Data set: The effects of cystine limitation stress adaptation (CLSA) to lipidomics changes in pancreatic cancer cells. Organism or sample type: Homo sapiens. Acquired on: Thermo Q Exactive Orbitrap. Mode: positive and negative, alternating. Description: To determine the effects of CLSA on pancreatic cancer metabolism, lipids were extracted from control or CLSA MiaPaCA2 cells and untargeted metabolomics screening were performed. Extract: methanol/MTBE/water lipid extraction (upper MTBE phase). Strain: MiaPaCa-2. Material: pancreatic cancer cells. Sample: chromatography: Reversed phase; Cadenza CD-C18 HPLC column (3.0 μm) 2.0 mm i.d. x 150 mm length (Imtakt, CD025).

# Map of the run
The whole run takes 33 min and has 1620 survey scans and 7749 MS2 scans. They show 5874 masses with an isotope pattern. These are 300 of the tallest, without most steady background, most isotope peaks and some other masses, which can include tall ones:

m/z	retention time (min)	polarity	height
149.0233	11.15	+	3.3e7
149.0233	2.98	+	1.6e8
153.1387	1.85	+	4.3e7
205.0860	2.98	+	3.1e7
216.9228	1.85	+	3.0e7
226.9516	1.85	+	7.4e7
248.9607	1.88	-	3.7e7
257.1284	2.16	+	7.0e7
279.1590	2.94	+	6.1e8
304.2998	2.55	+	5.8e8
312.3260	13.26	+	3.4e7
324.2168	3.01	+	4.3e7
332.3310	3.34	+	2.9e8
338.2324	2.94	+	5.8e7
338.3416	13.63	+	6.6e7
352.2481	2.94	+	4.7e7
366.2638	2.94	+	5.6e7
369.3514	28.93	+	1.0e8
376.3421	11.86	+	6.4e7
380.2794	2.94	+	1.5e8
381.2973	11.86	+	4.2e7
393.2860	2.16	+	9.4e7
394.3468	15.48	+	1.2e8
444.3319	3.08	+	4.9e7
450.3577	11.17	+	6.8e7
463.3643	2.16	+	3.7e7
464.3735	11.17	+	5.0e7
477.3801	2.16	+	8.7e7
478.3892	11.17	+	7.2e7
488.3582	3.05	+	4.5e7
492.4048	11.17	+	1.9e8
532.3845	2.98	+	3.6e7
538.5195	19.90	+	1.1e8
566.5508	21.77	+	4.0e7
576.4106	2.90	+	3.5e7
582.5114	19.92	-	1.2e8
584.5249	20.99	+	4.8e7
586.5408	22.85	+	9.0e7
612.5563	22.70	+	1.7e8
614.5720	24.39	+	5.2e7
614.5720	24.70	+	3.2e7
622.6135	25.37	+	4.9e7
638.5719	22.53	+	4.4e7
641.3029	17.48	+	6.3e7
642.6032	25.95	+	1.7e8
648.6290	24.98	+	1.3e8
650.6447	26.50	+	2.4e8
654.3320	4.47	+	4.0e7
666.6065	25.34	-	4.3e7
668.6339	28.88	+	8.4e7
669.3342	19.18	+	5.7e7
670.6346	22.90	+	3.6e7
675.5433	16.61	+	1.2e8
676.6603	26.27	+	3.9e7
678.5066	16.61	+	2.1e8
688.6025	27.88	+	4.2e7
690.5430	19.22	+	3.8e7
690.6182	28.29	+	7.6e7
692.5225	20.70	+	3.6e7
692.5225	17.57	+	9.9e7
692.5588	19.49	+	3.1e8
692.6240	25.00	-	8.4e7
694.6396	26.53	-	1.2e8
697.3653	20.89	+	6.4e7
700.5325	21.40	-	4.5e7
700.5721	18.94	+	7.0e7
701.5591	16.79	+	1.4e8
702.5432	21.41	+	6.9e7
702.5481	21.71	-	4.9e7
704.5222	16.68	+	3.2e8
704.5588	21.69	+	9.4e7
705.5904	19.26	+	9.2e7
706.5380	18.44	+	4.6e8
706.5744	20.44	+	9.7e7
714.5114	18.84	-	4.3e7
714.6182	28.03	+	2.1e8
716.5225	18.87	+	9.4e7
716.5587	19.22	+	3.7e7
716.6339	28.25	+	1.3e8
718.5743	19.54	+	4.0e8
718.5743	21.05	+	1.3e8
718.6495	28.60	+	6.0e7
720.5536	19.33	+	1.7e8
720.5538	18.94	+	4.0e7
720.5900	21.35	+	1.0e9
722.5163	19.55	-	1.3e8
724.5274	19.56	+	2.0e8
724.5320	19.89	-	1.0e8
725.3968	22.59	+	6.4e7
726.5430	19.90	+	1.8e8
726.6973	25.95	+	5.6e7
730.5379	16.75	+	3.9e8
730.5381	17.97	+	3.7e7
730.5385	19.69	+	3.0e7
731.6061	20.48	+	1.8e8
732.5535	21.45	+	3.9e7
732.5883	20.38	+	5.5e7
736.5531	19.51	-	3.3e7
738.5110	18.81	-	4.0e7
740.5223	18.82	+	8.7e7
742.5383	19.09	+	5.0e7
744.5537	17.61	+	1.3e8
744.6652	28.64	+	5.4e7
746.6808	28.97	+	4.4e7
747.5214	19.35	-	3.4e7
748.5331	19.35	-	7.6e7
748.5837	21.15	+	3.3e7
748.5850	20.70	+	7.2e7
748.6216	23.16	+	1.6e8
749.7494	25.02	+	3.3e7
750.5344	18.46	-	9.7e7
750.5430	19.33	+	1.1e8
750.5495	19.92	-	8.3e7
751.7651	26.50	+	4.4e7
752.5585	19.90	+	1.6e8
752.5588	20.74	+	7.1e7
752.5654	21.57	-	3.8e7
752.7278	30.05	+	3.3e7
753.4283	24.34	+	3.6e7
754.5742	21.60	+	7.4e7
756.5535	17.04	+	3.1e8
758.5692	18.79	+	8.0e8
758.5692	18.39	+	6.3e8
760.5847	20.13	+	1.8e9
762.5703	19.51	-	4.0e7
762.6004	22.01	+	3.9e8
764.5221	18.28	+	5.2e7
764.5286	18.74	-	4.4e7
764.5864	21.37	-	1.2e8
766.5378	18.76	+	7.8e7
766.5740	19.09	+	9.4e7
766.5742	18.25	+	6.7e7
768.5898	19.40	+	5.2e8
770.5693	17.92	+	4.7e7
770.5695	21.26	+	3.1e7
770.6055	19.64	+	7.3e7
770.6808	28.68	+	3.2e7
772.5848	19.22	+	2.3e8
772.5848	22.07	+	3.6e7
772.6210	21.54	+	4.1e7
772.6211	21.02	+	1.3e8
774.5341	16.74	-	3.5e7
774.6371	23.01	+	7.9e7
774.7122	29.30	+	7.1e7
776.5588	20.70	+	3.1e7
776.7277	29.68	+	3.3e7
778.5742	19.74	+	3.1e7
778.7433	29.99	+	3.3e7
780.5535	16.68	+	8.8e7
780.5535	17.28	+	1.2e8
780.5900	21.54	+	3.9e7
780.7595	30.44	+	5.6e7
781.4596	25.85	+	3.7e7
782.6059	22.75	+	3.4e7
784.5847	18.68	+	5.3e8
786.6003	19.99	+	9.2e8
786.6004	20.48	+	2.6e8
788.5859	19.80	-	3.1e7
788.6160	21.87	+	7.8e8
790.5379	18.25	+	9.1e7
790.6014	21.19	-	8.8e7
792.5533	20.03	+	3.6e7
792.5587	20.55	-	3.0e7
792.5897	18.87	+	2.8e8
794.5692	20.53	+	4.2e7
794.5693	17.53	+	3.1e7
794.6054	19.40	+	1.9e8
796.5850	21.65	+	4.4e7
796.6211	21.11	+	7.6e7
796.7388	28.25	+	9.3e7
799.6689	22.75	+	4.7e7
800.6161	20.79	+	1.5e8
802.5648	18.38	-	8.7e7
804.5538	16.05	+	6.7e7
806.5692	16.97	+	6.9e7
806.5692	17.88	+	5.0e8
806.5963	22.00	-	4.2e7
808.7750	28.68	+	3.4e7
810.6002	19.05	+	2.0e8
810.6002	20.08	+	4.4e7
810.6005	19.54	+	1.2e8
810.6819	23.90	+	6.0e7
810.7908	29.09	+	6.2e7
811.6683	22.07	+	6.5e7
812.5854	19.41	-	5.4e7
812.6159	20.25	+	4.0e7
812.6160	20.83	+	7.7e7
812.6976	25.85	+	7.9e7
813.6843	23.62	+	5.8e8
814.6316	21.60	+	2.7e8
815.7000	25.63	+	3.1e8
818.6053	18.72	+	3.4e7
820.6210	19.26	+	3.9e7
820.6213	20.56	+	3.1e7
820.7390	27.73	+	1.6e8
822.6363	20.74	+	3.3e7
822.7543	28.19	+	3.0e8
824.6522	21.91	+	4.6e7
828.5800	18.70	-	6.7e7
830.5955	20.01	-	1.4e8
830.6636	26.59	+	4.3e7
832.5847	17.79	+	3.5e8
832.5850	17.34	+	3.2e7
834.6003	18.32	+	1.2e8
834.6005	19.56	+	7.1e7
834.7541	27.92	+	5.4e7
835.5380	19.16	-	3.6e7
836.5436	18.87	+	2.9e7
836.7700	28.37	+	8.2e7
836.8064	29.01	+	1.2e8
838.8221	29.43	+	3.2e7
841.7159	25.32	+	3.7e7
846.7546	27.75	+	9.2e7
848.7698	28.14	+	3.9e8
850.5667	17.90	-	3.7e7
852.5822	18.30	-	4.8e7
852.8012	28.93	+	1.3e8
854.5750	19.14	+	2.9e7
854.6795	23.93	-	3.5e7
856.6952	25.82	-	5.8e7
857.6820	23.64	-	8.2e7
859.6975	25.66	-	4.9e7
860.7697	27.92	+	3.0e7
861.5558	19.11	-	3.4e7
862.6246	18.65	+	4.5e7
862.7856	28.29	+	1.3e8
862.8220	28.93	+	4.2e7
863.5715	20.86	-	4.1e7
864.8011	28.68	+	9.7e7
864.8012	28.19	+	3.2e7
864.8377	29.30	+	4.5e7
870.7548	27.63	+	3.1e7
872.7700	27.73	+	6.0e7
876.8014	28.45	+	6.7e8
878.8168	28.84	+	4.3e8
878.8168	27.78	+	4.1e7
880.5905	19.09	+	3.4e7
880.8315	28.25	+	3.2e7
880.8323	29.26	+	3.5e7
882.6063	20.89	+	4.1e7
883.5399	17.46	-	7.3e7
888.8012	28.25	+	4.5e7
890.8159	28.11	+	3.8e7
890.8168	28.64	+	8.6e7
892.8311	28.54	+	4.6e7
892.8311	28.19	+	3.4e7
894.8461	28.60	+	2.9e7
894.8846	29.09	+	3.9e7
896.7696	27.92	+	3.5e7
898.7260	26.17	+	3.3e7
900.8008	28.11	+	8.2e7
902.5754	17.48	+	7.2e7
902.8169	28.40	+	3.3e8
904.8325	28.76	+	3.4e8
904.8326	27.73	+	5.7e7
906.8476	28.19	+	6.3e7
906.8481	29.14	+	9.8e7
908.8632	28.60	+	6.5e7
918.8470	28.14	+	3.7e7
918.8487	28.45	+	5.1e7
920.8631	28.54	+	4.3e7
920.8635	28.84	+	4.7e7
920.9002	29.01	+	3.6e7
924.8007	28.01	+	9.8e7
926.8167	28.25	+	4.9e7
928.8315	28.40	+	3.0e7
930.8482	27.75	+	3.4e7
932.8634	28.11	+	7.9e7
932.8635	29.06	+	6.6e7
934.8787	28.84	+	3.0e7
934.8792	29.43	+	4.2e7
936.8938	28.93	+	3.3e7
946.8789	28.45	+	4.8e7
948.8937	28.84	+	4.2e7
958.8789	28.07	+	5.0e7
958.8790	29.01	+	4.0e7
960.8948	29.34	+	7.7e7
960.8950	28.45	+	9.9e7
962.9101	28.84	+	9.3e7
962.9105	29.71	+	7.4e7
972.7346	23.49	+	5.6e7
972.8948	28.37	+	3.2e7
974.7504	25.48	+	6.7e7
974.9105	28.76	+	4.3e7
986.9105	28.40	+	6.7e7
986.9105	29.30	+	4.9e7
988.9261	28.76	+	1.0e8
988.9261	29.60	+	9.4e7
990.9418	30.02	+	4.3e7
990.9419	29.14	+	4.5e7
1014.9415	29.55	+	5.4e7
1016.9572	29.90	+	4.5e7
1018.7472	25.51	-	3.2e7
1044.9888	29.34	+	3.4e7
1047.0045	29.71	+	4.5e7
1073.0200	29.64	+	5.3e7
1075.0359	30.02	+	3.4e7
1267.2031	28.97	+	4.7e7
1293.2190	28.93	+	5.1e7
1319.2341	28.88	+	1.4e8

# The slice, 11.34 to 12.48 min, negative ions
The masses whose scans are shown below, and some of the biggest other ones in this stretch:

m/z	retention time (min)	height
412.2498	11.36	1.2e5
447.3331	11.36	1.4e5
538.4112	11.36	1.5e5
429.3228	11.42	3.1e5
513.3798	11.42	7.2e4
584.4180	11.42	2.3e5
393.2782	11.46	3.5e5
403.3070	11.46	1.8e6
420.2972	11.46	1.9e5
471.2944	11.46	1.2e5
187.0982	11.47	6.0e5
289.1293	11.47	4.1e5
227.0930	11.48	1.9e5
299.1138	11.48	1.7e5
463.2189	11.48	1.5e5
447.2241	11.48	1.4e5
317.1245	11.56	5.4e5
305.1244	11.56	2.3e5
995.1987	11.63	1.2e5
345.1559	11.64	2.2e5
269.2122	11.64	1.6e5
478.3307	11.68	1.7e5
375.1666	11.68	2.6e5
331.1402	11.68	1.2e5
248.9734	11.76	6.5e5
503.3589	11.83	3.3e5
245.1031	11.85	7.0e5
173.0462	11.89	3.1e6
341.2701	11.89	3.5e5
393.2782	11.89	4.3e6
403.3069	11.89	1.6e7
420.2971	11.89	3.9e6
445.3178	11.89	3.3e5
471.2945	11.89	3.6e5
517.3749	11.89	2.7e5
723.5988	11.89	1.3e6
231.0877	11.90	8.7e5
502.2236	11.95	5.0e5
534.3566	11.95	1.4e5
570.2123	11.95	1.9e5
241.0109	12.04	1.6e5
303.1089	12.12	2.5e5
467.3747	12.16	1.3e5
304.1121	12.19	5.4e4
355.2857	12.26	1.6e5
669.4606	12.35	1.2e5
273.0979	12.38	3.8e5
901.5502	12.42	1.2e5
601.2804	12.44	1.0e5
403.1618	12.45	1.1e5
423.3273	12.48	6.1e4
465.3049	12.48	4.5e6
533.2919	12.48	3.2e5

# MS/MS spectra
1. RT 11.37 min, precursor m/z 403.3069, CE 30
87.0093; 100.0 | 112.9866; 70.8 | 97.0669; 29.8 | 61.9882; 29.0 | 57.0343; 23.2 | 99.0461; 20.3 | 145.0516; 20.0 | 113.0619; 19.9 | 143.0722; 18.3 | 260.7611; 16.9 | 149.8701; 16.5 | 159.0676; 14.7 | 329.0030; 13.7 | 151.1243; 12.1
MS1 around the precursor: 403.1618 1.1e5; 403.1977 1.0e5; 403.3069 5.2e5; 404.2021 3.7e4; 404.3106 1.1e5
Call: Low-mass fragments fit 159.0676 C8H7N4-, 151.1243 C9H15N2-, 87.0093 C3H3O3-, 57.0343 C3H5O-. No formula scored well. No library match.

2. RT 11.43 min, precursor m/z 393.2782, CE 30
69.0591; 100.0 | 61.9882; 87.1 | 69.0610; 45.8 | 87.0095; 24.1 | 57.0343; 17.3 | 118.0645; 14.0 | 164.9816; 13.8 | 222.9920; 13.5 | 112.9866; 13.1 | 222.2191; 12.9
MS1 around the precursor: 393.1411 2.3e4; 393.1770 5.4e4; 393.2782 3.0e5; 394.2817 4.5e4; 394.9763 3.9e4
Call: Low-mass fragments fit 87.0095 C3H3O3-, 57.0343 C3H5O-. No formula scored well. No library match.

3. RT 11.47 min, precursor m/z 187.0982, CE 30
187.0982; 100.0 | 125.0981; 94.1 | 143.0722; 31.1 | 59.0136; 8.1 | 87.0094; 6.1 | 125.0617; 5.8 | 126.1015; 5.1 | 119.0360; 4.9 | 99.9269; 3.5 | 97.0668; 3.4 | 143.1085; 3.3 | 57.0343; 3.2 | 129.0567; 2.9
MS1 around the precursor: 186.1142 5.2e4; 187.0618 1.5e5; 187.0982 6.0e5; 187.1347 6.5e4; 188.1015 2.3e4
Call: Best ion formula, uncertain: C9H15O4-. This spectrum alone may not be enough to confirm it.
Peak assignments:
59.0136 C2H3O2-
87.0094 C3H3O3-
119.0360 C4H7O4- (loss of C5H8)
125.0617 C7H9O2- (loss of C2H6O2)
125.0981 C8H13O- (loss of CH2O3)
143.0722 C7H11O3- (loss of C2H4O)
187.0982 precursor

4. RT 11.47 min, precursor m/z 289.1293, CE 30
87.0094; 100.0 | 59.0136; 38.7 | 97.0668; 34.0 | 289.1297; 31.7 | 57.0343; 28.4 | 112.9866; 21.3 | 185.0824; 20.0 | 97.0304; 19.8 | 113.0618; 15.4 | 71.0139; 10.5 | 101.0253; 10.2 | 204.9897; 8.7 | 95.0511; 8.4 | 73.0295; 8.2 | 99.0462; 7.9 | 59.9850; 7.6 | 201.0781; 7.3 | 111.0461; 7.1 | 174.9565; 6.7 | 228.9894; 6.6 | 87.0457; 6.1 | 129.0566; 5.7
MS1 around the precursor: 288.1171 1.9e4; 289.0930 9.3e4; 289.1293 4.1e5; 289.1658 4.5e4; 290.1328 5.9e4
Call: Best ion formula, uncertain: C13H21O7-.
Peak assignments:
57.0343 C3H5O-
59.0136 C2H3O2-
71.0139 C3H3O2-
73.0295 C3H5O2-
87.0094 C3H3O3-
87.0457 C4H7O2-
95.0511 C6H7O-
97.0304 C5H5O2-
97.0668 C6H9O-
99.0462 C5H7O2-
101.0253 C4H5O3-
111.0461 C6H7O2-
113.0618 C6H9O2-
129.0566 C6H9O3-
185.0824 C9H13O4-
289.1297 precursor

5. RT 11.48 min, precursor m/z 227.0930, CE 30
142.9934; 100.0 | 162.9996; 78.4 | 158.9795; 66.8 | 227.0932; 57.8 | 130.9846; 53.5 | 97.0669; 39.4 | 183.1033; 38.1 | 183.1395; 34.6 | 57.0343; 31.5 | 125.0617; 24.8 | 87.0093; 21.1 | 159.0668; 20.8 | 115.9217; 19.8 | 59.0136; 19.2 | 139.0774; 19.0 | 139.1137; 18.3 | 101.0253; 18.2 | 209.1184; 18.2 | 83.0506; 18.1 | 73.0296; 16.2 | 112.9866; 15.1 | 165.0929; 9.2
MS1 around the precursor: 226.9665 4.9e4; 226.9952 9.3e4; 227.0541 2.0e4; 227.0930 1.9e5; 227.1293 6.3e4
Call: Best ion formula, uncertain: C11H15O5-. This ion alone may not settle the call. The spectrum may be mixed.

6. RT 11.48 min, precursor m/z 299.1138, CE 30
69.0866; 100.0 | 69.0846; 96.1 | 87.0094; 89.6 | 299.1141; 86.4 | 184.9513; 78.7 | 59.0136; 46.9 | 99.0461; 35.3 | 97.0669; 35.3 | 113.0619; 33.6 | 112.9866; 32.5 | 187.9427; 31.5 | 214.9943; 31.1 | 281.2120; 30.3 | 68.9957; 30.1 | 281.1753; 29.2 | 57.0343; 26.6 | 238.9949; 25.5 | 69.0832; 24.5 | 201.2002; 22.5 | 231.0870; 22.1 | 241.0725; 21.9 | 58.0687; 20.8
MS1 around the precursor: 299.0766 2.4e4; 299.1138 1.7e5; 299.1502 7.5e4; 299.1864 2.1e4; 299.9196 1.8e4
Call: Best ion formula, uncertain: C14H19O7-.

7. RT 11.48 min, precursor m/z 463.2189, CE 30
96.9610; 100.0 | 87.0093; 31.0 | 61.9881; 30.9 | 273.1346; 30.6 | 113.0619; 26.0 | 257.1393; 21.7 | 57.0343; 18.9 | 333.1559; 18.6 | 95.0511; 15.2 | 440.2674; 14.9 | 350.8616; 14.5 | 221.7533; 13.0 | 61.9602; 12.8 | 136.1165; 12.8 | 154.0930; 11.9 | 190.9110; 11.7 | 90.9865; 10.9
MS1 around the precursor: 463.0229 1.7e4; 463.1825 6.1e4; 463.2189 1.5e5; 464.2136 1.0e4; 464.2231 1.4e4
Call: Low-mass fragments fit 87.0093 C3H3O3-, 57.0343 C3H5O-. No formula scored well. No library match.

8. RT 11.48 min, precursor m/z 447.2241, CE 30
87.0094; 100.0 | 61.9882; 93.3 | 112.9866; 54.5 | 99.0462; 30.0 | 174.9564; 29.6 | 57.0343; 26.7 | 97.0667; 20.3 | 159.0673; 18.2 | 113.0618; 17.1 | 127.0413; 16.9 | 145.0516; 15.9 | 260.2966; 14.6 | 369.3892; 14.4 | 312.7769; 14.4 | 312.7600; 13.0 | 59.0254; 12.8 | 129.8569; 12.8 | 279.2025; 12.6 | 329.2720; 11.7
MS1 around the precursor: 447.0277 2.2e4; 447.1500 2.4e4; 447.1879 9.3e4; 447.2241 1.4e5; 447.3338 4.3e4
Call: Low-mass fragments fit 87.0094 C3H3O3-, 57.0343 C3H5O-. No formula scored well. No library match. The spectrum may be mixed.

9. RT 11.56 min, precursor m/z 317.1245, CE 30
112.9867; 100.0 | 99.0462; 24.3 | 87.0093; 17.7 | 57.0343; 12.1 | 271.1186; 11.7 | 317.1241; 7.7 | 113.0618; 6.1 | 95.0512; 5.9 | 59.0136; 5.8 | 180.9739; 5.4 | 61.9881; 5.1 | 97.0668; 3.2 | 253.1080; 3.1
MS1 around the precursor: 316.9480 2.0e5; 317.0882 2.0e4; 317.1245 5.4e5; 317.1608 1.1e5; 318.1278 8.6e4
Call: Best ion formula, uncertain: C14H21O8-. This ion alone may not settle the call.

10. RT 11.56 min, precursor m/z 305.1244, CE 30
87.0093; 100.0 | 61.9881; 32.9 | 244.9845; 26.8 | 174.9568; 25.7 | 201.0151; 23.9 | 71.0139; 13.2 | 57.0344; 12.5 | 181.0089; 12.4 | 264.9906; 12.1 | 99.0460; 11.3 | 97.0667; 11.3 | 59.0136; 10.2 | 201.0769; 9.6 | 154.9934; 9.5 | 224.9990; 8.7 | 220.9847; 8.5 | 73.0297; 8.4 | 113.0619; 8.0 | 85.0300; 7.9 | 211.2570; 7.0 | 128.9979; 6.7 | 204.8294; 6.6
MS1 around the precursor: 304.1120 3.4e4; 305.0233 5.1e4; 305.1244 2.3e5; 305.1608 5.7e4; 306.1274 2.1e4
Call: Best ion formula, uncertain: C13H21O8-. This ion alone may not settle the call.
Peak assignments:
57.0344 C3H5O-
59.0136 C2H3O2-
71.0139 C3H3O2-
73.0297 C3H5O2-
85.0300 C4H5O2-
87.0093 C3H3O3-
97.0667 C6H9O-
99.0460 C5H7O2-
201.0769 C9H13O5-

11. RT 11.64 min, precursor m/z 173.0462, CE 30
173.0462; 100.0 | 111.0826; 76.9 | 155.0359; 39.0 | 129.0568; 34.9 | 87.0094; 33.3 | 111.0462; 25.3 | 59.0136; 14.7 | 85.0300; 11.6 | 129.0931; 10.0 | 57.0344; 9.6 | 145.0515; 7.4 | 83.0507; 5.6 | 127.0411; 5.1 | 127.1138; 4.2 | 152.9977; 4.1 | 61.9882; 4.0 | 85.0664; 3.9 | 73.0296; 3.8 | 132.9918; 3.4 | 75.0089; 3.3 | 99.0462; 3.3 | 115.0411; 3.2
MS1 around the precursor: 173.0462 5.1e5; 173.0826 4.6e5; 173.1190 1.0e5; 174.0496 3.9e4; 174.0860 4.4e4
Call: Ion formula C7H9O5-; adduct and structure open. The spectrum may be mixed.
Peak assignments:
57.0344 C3H5O-
59.0136 C2H3O2-
73.0296 C3H5O2-
75.0089 C2H3O3- (loss of C5H6O2)
83.0507 C5H7O- (loss of C2H2O4)
85.0300 C4H5O2- (loss of C3H4O3)
85.0664 C5H9O- (loss of C2O4)
87.0094 C3H3O3- (loss of C4H6O2)
111.0462 C6H7O2- (loss of CH2O3)
115.0411 C5H7O3- (loss of C2H2O2)
127.0411 C6H7O3- (loss of CH2O2)
129.0568 C6H9O3- (loss of CO2)
145.0515 C6H9O4- (loss of CO)
155.0359 C7H7O4- (loss of H2O)
173.0462 precursor

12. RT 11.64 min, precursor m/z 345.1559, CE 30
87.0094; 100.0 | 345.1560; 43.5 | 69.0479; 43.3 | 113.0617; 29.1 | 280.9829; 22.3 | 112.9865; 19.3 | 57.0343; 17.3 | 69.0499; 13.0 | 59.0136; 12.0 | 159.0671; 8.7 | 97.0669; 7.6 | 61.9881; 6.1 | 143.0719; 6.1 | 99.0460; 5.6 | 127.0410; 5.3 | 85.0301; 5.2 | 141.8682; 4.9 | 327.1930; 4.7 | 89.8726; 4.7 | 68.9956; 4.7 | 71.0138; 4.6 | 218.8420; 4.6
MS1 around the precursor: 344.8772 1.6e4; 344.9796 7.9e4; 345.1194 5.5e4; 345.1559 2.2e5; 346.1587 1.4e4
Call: Best ion formula, uncertain: C16H25O8-. This spectrum alone may not be enough to confirm it.
Peak assignments:
57.0343 C3H5O-
59.0136 C2H3O2-
71.0138 C3H3O2-
85.0301 C4H5O2-
87.0094 C3H3O3-
97.0669 C6H9O-
99.0460 C5H7O2-
113.0617 C6H9O2-
127.0410 C6H7O3-
143.0719 C7H11O3-
159.0671 C7H11O4-
345.1560 precursor

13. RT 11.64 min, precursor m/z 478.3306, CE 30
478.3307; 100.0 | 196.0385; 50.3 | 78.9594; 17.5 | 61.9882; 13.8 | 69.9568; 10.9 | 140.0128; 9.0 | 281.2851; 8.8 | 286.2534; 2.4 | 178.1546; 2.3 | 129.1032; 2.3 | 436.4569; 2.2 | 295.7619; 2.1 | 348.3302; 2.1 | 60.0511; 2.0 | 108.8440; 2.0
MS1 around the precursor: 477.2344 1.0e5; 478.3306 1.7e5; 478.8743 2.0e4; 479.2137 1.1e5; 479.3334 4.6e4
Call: Ranked ion formulas (unconfirmed): C24H49NO6P- 0.95. Assuming C24H49NO6P-: fragment formulas: 281.2851 C19H37O-, 196.0385 C5H11NO5P-, 140.0128 C2H7NO4P-, 78.9594 O3P-. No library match.

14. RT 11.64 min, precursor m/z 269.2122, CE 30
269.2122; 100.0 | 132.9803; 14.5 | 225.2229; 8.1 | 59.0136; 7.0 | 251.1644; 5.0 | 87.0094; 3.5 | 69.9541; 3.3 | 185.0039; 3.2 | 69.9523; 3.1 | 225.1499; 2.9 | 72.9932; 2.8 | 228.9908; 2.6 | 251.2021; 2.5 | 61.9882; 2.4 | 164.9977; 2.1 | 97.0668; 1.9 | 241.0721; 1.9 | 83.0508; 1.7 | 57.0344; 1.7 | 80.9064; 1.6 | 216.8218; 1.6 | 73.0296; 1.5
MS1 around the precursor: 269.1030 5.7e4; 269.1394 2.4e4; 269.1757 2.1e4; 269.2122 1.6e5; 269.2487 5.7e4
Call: Best ion formula, uncertain: C16H29O3-. The spectrum may be mixed.

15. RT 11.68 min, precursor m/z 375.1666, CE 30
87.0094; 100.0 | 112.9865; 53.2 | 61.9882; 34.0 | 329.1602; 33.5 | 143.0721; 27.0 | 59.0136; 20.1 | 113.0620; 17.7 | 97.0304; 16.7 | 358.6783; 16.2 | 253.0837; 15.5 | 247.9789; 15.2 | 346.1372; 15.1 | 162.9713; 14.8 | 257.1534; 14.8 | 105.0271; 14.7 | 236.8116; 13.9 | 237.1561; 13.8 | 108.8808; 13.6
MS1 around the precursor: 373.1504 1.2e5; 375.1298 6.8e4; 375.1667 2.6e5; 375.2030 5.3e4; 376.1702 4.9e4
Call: Best ion formula, uncertain: C17H27O9-.

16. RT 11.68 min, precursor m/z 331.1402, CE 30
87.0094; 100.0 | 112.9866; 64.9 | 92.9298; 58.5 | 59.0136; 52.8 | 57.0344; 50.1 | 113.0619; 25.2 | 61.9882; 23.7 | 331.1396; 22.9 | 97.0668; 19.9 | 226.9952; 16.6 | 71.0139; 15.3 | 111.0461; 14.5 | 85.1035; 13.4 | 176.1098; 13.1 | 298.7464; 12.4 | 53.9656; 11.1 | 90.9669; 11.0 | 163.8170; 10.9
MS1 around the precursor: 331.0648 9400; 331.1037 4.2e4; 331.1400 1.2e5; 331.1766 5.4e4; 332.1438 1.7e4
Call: Low-mass fragments fit 87.0094 C3H3O3-, 71.0139 C3H3O2-, 59.0136 C2H3O2-, 57.0344 C3H5O-. No formula scored well. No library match.

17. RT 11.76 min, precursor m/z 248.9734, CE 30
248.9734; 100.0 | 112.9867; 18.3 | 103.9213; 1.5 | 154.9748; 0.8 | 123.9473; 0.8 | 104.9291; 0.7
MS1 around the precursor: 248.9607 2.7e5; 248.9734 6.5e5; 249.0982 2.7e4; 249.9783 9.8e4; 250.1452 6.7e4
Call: Likely inorganic or metal-containing ion.

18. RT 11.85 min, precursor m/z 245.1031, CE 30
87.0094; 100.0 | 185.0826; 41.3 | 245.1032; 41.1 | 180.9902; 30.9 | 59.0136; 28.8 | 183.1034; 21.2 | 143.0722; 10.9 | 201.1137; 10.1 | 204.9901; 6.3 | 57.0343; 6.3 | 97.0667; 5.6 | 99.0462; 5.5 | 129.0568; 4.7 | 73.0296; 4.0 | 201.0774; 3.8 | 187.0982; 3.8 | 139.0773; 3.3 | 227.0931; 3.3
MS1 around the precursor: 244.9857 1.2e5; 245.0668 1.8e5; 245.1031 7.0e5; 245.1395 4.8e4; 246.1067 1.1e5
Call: Ion formula C11H17O6-; adduct and structure open.
Peak assignments:
57.0343 C3H5O-
59.0136 C2H3O2-
73.0296 C3H5O2-
87.0094 C3H3O3-
97.0667 C6H9O-
129.0568 C6H9O3-
143.0722 C7H11O3-
183.1034 C10H15O3- (loss of CH2O3)
185.0826 C9H13O4- (loss of C2H4O2)
201.1137 C10H17O4- (loss of CO2)
245.1032 precursor

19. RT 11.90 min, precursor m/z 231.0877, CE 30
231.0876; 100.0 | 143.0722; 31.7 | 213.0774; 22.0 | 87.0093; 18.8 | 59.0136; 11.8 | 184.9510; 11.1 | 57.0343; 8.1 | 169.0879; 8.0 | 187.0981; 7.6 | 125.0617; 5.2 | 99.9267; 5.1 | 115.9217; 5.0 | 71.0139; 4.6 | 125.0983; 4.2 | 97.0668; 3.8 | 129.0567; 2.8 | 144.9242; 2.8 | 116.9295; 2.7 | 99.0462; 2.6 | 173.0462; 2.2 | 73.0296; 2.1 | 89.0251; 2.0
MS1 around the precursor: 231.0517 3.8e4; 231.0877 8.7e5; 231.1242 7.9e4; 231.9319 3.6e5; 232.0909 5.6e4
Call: Ion formula C10H15O6-; adduct and structure open.
Peak assignments:
57.0343 C3H5O-
59.0136 C2H3O2-
71.0139 C3H3O2-
73.0296 C3H5O2-
87.0093 C3H3O3-
89.0251 C3H5O3-
97.0668 C6H9O-
99.0462 C5H7O2-
125.0617 C7H9O2-
125.0983 C8H13O-
129.0567 C6H9O3-
143.0722 C7H11O3- (loss of C3H4O3)
169.0879 C9H13O3- (loss of CH2O3)
173.0462 C7H9O5- (loss of C3H6O)
187.0981 C9H15O4- (loss of CO2)
213.0774 C10H13O5- (loss of H2O)
231.0876 precursor

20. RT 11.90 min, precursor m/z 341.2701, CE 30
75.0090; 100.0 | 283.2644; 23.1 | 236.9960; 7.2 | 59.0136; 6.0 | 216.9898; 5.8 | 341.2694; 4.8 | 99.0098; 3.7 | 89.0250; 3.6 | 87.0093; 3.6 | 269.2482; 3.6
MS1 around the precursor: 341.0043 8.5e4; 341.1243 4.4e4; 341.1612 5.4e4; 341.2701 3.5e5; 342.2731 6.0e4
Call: Ion formula C20H37O4-; adduct and structure open.
Peak assignments:
59.0136 C2H3O2-
75.0090 C2H3O3-
283.2644 C18H35O2- (loss of C2H2O2)
341.2694 precursor

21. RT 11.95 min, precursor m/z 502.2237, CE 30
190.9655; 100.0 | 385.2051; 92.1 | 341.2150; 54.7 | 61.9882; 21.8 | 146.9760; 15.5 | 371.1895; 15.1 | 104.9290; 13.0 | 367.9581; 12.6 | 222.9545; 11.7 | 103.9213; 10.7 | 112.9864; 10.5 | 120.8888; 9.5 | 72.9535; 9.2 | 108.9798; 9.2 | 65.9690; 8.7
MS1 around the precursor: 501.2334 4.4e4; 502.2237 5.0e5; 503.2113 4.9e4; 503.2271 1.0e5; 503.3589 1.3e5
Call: Ranked ion formulas (unconfirmed): C22H36N3O8S- 0.30. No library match.

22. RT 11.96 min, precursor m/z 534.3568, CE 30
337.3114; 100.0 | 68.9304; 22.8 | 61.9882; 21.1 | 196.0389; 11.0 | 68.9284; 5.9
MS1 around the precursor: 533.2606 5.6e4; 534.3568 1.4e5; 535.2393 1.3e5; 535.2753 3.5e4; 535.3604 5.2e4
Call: Level 3: LPE 22:1 | C27H54NO7P | [M-H]-.
Peak assignments:
196.0389 C5H11NO5P-
337.3114 C22H41O2-

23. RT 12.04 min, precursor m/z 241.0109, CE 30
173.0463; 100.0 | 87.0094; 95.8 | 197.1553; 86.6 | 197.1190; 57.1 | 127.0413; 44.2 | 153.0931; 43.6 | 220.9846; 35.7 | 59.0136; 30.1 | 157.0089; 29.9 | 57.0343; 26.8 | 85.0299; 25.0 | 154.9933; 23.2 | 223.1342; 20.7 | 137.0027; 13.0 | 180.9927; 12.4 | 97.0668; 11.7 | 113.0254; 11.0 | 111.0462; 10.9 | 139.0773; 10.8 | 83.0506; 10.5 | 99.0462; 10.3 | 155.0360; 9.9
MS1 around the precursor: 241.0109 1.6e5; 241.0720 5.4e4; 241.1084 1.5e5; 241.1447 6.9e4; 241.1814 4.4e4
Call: Low-mass fragments fit 87.0094 C3H3O3-, 85.0299 C4H5O2-, 83.0506 C5H7O-, 59.0136 C2H3O2-, 57.0343 C3H5O-. No formula scored well. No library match. The spectrum may be mixed.

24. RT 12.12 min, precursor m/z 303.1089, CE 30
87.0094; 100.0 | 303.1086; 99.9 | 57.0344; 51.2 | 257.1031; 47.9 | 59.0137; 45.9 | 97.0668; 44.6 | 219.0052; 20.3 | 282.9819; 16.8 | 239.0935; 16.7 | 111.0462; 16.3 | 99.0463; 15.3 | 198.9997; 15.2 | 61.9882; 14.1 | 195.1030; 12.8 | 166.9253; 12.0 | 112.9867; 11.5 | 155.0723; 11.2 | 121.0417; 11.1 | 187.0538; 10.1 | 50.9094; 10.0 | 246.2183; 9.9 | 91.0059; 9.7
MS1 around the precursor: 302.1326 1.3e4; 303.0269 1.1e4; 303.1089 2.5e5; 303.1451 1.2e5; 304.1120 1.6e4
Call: Losses from the precursor: CH2O2 to 257.1031, CH2O2 + H2O to 239.0935. Ranked ion formulas (unconfirmed): C13H19O8- 0.87. Assuming C13H19O8-: peaks explained: 257.1031 C12H17O6-, 239.0935 C12H15O5-, 195.1030 C11H15O3-, 155.0723 C8H11O3-, 111.0462 C6H7O2-, 97.0668 C6H9O-, 87.0094 C3H3O3-, 59.0137 C2H3O2-, 57.0344 C3H5O-. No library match.

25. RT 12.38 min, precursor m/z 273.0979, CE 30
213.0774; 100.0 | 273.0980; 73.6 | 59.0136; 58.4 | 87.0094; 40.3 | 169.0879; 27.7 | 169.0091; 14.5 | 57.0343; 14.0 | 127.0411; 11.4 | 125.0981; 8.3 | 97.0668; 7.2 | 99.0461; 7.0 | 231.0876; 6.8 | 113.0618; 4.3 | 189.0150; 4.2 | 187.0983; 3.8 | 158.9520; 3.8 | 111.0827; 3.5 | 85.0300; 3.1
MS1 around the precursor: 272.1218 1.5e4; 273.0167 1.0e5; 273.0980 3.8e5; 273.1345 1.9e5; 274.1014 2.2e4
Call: Ion formula C12H17O7-; adduct and structure open.
Peak assignments:
57.0343 C3H5O-
59.0136 C2H3O2-
87.0094 C3H3O3-
97.0668 C6H9O-
99.0461 C5H7O2-
113.0618 C6H9O2-
125.0981 C8H13O-
127.0411 C6H7O3-
169.0879 C9H13O3-
213.0774 C10H13O5- (loss of C2H4O2)
231.0876 C10H15O6- (loss of C2H2O)
273.0980 precursor

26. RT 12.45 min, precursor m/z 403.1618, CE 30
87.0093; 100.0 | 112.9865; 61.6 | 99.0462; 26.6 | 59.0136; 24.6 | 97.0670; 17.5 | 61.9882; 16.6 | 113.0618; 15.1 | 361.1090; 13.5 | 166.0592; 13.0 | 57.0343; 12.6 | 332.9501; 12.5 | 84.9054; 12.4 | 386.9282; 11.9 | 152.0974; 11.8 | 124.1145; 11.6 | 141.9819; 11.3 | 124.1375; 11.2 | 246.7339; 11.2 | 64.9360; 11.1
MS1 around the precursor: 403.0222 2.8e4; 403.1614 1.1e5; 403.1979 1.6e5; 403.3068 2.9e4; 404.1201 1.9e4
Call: Low-mass fragments fit 87.0093 C3H3O3-, 59.0136 C2H3O2-, 57.0343 C3H5O-. No formula scored well. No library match. The spectrum may be mixed.

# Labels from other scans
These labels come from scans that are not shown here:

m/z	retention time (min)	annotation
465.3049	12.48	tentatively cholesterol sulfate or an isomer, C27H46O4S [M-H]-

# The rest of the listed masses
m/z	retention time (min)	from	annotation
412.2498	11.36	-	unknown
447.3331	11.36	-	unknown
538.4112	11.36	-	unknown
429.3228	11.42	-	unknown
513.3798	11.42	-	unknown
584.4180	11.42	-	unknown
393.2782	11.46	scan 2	unknown
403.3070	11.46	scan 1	unknown
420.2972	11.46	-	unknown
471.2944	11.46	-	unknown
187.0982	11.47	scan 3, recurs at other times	tentatively C9H15O4- (perhaps background, or a peak's tail)
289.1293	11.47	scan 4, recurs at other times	tentatively C13H21O7- (perhaps background, or a peak's tail)
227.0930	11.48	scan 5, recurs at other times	tentatively C11H15O5- (the spectrum may be mixed) (perhaps background, or a peak's tail)
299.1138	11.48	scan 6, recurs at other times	tentatively C14H19O7- (perhaps background, or a peak's tail)
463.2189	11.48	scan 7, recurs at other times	unknown (perhaps background, or a peak's tail)
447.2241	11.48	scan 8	unknown
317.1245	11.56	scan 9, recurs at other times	tentatively C14H21O8- (perhaps background, or a peak's tail)
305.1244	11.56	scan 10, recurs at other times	tentatively C13H21O8- (perhaps background, or a peak's tail)
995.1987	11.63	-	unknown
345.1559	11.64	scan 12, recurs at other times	tentatively C16H25O8- (perhaps background, or a peak's tail)
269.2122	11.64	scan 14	tentatively C16H29O3- (the spectrum may be mixed)
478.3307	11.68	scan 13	unknown
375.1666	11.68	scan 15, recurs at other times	tentatively C17H27O9- (perhaps background, or a peak's tail)
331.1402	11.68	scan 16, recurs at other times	unknown (perhaps background, or a peak's tail)
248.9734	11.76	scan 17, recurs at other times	probably an inorganic or metal-containing ion (perhaps background, or a peak's tail)
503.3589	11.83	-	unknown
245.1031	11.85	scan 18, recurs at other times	C11H17O6- (perhaps background, or a peak's tail)
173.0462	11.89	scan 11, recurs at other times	C7H9O5- (the spectrum may be mixed) (perhaps background, or a peak's tail)
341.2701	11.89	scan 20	C20H37O4-
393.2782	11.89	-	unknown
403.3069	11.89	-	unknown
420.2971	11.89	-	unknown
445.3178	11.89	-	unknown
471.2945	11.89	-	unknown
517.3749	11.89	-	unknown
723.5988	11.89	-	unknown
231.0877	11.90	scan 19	C10H15O6-
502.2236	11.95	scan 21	unknown
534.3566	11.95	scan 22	LPE 22:1, C27H54NO7P [M-H]-
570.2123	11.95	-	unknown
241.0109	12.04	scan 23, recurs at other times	unknown (perhaps background, or a peak's tail)
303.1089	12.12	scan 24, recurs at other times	unknown (perhaps background, or a peak's tail)
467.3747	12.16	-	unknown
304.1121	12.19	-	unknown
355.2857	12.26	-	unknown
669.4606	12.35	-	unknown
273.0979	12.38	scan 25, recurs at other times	C12H17O7- (perhaps background, or a peak's tail)
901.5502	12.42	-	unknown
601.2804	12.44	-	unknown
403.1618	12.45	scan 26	unknown
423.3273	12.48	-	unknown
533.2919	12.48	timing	probably [M-H+HCOONa]- of the molecule that gives 465.3049 (tentatively cholesterol sulfate or an isomer)

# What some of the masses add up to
- At 12.48 min, 2 masses probably come from one molecule, tentatively cholesterol sulfate or an isomer (C27H46O4S): 465.3049 [M-H]- and 533.2919 [M-H+HCOONa]-.